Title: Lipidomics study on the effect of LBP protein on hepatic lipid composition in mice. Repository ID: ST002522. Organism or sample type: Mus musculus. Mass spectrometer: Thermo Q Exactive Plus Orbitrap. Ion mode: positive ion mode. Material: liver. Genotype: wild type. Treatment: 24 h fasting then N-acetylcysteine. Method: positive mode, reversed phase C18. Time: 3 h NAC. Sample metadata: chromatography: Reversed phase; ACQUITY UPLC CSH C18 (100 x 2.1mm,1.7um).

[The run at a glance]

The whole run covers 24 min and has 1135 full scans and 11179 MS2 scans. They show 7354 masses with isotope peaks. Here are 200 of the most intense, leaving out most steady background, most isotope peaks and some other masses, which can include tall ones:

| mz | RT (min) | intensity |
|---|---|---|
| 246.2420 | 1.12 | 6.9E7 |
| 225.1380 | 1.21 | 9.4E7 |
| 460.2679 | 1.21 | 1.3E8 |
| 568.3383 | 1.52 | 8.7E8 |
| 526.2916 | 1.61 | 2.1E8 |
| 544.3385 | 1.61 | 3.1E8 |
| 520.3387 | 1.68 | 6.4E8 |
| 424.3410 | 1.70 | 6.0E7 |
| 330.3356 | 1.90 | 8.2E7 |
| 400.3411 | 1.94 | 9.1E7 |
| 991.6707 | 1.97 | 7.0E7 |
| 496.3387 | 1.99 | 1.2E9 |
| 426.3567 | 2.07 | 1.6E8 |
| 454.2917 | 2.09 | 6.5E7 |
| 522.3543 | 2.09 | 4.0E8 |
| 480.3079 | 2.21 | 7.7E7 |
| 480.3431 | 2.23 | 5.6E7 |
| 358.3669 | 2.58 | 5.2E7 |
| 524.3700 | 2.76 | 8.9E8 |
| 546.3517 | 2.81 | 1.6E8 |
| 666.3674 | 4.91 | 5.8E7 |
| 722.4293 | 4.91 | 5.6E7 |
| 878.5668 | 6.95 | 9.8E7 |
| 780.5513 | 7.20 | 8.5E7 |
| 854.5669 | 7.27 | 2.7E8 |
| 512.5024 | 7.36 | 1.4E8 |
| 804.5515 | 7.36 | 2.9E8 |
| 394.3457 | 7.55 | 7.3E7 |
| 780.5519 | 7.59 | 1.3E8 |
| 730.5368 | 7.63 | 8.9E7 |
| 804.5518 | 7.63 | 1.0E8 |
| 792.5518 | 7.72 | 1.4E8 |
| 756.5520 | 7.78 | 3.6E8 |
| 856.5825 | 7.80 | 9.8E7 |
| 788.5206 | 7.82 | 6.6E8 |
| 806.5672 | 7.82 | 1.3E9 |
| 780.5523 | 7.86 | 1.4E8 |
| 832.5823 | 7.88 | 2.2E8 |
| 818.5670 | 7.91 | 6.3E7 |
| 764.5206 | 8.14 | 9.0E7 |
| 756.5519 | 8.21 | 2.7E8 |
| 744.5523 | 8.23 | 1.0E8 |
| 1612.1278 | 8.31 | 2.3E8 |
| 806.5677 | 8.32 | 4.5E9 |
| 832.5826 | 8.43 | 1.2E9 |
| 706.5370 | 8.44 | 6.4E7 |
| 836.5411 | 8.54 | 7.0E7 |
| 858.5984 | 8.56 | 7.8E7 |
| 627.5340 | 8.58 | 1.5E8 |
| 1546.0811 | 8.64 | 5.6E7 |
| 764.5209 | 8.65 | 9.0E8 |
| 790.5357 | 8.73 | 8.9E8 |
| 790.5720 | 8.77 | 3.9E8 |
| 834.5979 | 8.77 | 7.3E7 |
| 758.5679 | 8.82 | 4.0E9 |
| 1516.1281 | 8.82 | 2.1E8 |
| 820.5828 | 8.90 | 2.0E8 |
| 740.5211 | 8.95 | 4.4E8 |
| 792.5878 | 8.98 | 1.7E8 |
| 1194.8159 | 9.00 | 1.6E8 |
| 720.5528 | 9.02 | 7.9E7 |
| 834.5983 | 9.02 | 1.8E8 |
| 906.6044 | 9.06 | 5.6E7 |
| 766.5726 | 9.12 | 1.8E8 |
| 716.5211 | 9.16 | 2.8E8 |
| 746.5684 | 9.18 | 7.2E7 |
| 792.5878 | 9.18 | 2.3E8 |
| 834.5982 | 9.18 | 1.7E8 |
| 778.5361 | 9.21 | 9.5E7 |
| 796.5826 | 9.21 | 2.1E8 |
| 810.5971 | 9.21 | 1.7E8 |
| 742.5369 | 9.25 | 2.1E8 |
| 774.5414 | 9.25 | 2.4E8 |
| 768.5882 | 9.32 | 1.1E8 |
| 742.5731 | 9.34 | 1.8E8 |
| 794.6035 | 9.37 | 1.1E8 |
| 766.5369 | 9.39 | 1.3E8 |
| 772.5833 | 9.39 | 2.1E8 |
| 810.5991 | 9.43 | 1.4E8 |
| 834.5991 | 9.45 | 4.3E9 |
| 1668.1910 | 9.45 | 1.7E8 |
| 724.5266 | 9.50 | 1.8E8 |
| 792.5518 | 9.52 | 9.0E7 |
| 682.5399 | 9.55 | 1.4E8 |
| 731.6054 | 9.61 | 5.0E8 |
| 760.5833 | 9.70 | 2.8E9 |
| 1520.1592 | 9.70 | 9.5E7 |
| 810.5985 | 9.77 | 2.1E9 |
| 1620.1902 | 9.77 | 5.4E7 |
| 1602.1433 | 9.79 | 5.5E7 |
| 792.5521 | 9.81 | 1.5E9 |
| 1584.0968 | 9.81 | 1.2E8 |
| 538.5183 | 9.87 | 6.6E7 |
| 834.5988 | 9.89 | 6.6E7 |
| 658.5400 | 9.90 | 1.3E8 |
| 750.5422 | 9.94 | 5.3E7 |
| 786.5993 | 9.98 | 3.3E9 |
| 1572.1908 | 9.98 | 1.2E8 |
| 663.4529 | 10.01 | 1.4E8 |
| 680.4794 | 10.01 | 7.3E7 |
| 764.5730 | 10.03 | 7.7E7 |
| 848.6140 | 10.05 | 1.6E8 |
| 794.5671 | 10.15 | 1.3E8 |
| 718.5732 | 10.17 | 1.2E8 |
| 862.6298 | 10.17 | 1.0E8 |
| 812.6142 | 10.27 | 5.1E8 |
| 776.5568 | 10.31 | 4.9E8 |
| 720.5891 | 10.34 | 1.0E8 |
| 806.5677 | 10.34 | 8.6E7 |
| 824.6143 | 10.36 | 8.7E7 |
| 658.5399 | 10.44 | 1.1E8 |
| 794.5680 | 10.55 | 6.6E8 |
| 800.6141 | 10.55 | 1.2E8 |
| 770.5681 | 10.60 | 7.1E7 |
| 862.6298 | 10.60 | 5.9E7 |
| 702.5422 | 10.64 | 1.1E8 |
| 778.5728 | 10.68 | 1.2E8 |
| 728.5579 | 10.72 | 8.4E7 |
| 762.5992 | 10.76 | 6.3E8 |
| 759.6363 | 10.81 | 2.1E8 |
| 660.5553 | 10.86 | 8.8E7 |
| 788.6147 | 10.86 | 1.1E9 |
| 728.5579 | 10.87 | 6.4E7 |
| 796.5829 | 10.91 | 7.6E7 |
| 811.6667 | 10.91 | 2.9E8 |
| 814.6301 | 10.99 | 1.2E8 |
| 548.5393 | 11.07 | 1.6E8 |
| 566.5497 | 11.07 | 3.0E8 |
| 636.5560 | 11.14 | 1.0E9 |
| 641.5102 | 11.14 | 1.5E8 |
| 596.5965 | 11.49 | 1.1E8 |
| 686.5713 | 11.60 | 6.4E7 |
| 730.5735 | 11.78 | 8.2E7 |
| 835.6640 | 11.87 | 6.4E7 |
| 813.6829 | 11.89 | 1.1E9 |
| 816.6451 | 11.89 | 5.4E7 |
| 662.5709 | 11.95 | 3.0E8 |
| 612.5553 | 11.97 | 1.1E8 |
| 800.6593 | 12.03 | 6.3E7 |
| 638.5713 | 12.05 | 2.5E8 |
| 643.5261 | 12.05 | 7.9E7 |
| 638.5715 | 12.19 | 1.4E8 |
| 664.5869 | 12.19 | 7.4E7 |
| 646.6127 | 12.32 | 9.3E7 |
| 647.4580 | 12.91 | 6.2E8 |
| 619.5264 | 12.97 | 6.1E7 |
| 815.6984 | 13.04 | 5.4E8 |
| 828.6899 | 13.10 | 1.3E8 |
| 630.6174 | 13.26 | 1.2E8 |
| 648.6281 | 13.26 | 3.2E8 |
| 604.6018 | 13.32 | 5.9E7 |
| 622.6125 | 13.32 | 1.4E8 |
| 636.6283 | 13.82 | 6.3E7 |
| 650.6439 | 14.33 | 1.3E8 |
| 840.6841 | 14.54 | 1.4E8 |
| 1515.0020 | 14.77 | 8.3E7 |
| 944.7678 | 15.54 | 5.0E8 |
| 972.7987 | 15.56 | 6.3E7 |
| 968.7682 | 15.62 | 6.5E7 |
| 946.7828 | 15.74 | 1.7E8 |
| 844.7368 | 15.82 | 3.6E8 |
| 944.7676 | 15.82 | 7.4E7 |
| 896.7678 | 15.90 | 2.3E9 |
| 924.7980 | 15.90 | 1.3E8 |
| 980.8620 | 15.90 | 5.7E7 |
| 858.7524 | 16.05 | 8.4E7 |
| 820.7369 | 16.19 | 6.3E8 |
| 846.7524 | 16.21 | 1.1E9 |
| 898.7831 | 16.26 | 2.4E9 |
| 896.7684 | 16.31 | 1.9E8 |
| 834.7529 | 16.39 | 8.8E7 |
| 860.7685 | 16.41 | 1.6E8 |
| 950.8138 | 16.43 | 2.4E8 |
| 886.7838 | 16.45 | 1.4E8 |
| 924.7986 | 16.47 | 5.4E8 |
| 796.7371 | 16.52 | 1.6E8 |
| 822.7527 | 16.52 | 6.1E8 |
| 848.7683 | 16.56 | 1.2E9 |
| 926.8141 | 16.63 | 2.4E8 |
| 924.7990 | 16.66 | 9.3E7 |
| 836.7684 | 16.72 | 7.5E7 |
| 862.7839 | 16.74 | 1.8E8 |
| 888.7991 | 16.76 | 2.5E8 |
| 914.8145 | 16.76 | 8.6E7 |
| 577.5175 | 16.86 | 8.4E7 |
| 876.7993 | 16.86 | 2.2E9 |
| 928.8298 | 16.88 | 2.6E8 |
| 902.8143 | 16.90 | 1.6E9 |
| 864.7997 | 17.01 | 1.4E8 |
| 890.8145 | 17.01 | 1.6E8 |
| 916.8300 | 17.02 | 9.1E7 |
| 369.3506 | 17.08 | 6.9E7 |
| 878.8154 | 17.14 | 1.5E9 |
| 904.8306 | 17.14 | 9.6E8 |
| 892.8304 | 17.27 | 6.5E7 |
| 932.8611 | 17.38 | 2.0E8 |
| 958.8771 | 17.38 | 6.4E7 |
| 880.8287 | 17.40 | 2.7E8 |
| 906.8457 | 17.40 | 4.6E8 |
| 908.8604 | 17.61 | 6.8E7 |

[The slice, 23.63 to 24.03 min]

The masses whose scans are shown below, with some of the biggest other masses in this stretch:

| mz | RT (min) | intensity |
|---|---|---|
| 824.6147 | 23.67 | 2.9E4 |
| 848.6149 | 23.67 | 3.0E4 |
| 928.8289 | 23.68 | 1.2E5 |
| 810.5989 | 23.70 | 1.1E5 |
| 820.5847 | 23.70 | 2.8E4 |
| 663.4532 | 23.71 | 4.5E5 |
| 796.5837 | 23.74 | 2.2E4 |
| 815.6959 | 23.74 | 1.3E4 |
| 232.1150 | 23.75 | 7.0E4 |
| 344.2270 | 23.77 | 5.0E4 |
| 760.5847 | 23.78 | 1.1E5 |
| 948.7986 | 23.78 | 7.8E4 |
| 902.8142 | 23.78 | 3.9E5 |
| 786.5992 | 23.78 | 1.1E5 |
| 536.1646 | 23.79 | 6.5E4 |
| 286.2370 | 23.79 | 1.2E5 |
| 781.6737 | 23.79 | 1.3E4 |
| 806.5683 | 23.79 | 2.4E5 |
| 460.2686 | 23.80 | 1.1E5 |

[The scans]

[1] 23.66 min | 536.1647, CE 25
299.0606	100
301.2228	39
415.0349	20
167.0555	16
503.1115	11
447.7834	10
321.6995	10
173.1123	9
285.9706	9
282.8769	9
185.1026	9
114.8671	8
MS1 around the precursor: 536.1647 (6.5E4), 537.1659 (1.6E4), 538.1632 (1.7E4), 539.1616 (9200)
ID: Likely siloxane background ion. (p = 0.95)

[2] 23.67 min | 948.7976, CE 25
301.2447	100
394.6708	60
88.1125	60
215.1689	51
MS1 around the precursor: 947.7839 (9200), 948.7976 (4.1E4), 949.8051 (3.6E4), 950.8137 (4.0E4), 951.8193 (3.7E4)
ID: Tentative composition C61H106NO6+. This scan alone may not settle the call. Much of the strong signal is not assigned to this ion.

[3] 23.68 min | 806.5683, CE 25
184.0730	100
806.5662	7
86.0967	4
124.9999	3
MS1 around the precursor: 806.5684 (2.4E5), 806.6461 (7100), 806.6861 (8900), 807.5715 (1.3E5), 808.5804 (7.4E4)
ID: Lipid PC 38:6 (C46H80NO8P, [M+H]+); chains and positions are not fixed. (p = 0.97).
Assigned peaks: m/z 806.5662 C46H81NO8P+ (precursor); m/z 184.0730 C5H15NO4P+; m/z 86.0967 C5H12N+

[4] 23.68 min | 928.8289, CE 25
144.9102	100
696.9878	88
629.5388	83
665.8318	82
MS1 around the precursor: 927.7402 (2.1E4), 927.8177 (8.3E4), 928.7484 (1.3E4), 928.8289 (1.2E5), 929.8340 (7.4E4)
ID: Tentative composition C59H110NO6+.

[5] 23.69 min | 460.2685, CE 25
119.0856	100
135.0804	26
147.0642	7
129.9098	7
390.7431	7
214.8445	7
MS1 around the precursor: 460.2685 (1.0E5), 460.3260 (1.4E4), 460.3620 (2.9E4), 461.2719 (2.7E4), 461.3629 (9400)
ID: Tentative composition C26H38NO6+. This scan alone may not settle the call. (p = 0.85).
Assigned peaks: m/z 135.0804 C9H11O+; m/z 119.0856 C9H11+

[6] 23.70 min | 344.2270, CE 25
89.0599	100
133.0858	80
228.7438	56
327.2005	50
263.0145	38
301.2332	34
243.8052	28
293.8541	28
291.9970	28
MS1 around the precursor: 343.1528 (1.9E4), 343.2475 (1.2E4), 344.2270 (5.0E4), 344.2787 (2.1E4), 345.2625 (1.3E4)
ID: [M+NH4]+ of C14H30O8; best candidate, uncertain: heptaethylene glycol, OCCOCCOCCOCCOCCOCCOCCO. (p = 0.62) The spectrum may be mixed.
Assigned peaks: m/z 327.2005 C14H31O8+ (loss of NH3); m/z 133.0858 C6H13O3+; m/z 89.0599 C4H9O2+
Ranked candidates for C14H30O8 [M+NH4]+: heptaethylene glycol, OCCOCCOCCOCCOCCOCCOCCO, p=0.62; something else, p=0.38

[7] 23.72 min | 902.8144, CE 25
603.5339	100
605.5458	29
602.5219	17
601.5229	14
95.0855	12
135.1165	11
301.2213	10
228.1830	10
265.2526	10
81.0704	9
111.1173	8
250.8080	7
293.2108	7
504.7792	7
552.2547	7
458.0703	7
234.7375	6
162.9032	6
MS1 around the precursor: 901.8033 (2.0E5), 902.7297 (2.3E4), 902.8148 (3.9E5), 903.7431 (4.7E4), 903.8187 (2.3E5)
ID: Level 3: TG 54:3 | C57H104O6 | [M+NH4]+.
Assigned peaks: m/z 603.5339 C39H71O4+; m/z 293.2108 C18H29O3+; m/z 265.2526 C18H33O+; m/z 135.1165 C10H15+; m/z 111.1173 C8H15+; m/z 95.0855 C7H11+; m/z 81.0704 C6H9+

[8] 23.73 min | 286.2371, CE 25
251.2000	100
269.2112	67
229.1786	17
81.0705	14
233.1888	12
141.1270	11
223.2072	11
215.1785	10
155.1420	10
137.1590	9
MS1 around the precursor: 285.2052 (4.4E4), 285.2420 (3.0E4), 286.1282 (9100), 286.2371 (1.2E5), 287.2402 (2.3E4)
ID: Ion C16H32NO3+, likely [M+NH4]+ of C16H28O3; structure open. (p = 0.84).
Assigned peaks: m/z 269.2112 C16H29O3+ (loss of NH3); m/z 251.2000 C16H27O2+ (loss of H2O + NH3); m/z 141.1270 C9H17O+; m/z 81.0705 C6H9+

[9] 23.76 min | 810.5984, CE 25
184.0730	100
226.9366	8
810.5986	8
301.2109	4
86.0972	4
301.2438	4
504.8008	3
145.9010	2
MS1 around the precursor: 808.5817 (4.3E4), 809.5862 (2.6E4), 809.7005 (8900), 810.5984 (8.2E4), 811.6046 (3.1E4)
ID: [M+H]+ of PC 38:4, C46H84NO8P (rule-based lipid annotation).
Assigned peaks: m/z 810.5986 C46H85NO8P+ (precursor); m/z 184.0730 C5H15NO4P+

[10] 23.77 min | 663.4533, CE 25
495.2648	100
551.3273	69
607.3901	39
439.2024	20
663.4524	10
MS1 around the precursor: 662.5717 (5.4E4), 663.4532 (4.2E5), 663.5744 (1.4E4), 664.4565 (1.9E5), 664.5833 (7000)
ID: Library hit: Tris(2,4-di-tert-butylphenyl)phosphate; C42H63O4P; [M+H]+; CC(C)(C)c1ccc(OP(=O)(Oc2ccc(C(C)(C)C)cc2C(C)(C)C)Oc2ccc(C(C)(C)C)cc2C(C)(C)C)c(C(C)(C)C)c1. (Organic acids and derivatives / Organic phosphoric acids and derivatives).
Assigned peaks: m/z 663.4524 C42H64O4P+ (precursor); m/z 607.3901 C38H56O4P+ (loss of C4H8); m/z 551.3273 C34H48O4P+; m/z 495.2648 C30H40O4P+; m/z 439.2024 C26H32O4P+

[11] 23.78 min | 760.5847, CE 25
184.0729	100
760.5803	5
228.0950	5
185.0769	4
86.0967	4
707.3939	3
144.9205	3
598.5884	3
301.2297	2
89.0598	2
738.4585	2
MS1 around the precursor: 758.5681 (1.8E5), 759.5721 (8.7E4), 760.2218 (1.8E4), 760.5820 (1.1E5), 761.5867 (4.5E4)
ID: Level 3: PC 34:1 | C42H82NO8P | [M+H]+.
Assigned peaks: m/z 760.5803 C42H83NO8P+ (precursor); m/z 184.0729 C5H15NO4P+

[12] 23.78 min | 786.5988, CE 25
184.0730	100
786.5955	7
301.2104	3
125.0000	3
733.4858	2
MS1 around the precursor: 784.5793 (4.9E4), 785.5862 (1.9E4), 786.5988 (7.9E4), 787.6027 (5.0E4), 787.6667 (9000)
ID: Ion formula C44H85NO8P+; adduct and structure open. (p = 0.97). Class: Glycerophospholipids.
Assigned peaks: m/z 786.5955 C44H85NO8P+ (precursor); m/z 184.0730 C5H15NO4P+

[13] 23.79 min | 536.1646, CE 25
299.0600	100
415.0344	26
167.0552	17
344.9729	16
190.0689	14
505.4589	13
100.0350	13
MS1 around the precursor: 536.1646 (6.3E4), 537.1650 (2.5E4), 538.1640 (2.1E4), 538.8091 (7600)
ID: Likely siloxane background ion. (p = 0.95)

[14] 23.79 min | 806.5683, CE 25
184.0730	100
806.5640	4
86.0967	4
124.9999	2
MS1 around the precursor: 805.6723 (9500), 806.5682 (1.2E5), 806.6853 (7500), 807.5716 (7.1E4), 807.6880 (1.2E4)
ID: Lipid: PC 38:6 (C46H80NO8P, [M+H]+).
Assigned peaks: m/z 806.5640 C46H81NO8P+ (precursor); m/z 184.0730 C5H15NO4P+; m/z 86.0967 C5H12N+

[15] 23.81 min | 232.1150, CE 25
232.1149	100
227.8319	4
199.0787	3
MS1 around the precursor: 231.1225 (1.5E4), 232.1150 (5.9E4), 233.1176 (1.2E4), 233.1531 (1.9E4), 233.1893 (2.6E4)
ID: Tentative composition C8H19NNaO5+. Another ion of the same compound would help confirm this.

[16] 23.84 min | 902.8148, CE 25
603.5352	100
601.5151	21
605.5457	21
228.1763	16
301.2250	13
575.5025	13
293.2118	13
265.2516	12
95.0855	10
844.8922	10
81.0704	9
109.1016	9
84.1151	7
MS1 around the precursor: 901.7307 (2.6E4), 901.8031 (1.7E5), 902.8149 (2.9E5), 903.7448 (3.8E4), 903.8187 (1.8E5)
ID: [M+NH4]+ of TG 54:3, C57H104O6 (rule-based lipid annotation).
Assigned peaks: m/z 603.5352 C39H71O4+; m/z 575.5025 C37H67O4+; m/z 293.2118 C18H29O3+; m/z 109.1016 C8H13+; m/z 95.0855 C7H11+; m/z 81.0704 C6H9+

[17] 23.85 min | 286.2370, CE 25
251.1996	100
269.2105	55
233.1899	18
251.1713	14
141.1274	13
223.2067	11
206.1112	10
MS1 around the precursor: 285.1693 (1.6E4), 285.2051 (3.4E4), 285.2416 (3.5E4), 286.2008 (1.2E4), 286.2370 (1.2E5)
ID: Ion C16H32NO3+, likely [M+NH4]+ of C16H28O3; structure open.

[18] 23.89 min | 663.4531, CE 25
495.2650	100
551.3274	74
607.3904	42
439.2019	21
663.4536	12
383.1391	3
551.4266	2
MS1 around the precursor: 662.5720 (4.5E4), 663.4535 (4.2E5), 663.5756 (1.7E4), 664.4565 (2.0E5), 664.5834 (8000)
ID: [M+H]+ of Tris(2,4-di-tert-butylphenyl)phosphate (C42H63O4P); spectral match. CC(C)(C)c1ccc(OP(=O)(Oc2ccc(C(C)(C)C)cc2C(C)(C)C)Oc2ccc(C(C)(C)C)cc2C(C)(C)C)c(C(C)(C)C)c1. Compound class: Organic acids and derivatives > Organic phosphoric acids and derivatives.
Assigned peaks: m/z 663.4536 C42H64O4P+ (precursor); m/z 607.3904 C38H56O4P+ (loss of C4H8); m/z 551.3274 C34H48O4P+; m/z 495.2650 C30H40O4P+

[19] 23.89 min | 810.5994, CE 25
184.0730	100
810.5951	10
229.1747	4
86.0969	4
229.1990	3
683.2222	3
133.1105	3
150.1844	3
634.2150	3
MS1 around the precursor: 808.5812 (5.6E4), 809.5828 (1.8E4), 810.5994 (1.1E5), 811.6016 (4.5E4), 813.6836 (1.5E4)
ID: PC 38:4, C46H84NO8P, [M+H]+; phosphatidylcholine by its class-specific fragments.
Assigned peaks: m/z 810.5951 C46H85NO8P+ (precursor); m/z 184.0730 C5H15NO4P+

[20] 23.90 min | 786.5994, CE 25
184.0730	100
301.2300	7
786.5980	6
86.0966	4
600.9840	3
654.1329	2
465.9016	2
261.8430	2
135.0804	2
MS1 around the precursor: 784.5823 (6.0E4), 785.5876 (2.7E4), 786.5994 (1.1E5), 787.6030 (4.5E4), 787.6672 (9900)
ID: phosphatidylcholine; PC 36:2; C44H84NO8P; [M+H]+.
Assigned peaks: m/z 786.5980 C44H85NO8P+ (precursor); m/z 184.0730 C5H15NO4P+; m/z 86.0966 C5H12N+

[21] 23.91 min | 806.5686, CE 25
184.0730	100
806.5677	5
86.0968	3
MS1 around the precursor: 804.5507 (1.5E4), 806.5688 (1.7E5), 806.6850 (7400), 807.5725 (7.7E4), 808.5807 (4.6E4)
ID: [M+H]+ of PC 38:6, C46H80NO8P (rule-based lipid annotation).
Assigned peaks: m/z 806.5677 C46H81NO8P+ (precursor); m/z 184.0730 C5H15NO4P+

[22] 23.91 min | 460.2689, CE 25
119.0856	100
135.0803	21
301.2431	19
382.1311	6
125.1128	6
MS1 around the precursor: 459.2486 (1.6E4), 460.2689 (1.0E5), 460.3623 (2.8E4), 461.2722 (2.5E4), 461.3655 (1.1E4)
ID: Tentative composition C26H38NO6+. This scan alone may not settle the call. (p = 0.85).
Assigned peaks: m/z 135.0803 C9H11O+; m/z 119.0856 C9H11+

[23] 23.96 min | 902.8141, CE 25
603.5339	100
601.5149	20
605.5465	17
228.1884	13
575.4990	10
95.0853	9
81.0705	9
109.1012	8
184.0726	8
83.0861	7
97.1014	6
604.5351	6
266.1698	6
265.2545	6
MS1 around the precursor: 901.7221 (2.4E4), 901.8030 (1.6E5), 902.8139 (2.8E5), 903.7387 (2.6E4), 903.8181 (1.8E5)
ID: [M+NH4]+ of TG 54:3, C57H104O6 (rule-based lipid annotation).
Assigned peaks: m/z 603.5339 C39H71O4+; m/z 228.1884 C17H24+•; m/z 109.1012 C8H13+; m/z 97.1014 C7H13+; m/z 95.0853 C7H11+; m/z 83.0861 C6H11+; m/z 81.0705 C6H9+

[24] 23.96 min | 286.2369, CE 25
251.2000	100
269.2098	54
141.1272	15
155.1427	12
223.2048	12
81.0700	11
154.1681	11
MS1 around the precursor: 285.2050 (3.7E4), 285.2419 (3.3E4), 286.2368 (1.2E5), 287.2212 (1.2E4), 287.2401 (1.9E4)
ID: Ion C16H32NO3+, likely [M+NH4]+ of C16H28O3; structure open. (p = 0.84).
Assigned peaks: m/z 251.2000 C16H27O2+ (loss of H2O + NH3); m/z 155.1427 C10H19O+; m/z 141.1272 C9H17O+; m/z 81.0700 C6H9+

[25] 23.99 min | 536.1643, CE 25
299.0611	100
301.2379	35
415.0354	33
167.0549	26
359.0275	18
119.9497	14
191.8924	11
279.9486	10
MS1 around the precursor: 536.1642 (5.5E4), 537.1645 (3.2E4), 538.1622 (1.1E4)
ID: Likely siloxane background ion. (p = 0.95)

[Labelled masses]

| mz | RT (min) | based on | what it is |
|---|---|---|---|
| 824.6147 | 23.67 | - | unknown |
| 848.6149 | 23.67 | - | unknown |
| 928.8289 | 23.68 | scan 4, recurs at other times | tentatively C59H110NO6+ (perhaps background, or a peak's tail) |
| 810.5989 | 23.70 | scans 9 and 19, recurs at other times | PC 38:4, C46H84NO8P [M+H]+ (perhaps background, or a peak's tail) |
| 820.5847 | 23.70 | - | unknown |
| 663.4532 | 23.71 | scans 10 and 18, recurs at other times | putatively Tris(2,4-di-tert-butylphenyl)phosphate, C42H63O4P [M+H]+, usually a lab contaminant (perhaps background, or a peak's tail) |
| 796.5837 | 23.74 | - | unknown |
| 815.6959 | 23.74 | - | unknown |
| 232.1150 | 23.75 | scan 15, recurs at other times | tentatively C8H19NNaO5+ (perhaps background, or a peak's tail) |
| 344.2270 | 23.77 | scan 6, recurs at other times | tentatively heptaethylene glycol, C14H30O8 [M+NH4]+ (the spectrum may be mixed), usually a lab contaminant (perhaps background, or a peak's tail) |
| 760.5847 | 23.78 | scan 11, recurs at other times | PC 34:1, C42H82NO8P [M+H]+ (perhaps background, or a peak's tail) |
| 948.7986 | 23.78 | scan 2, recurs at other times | tentatively C61H106NO6+ (the spectrum may be mixed) (perhaps background, or a peak's tail) |
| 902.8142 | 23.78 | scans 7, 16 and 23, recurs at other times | TG 54:3, C57H104O6 [M+NH4]+ (perhaps background, or a peak's tail) |
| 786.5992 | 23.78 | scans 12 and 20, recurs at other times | PC 36:2, C44H84NO8P [M+H]+ (perhaps background, or a peak's tail) |
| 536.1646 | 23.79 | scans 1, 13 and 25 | probably a siloxane background ion |
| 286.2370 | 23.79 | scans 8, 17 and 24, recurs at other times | probably C16H28O3 [M+NH4]+ (perhaps background, or a peak's tail) |
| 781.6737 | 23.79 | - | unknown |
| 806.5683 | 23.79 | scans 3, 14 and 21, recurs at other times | PC 38:6, C46H80NO8P [M+H]+ (perhaps background, or a peak's tail) |
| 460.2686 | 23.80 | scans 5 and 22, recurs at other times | tentatively C26H38NO6+ (perhaps background, or a peak's tail) |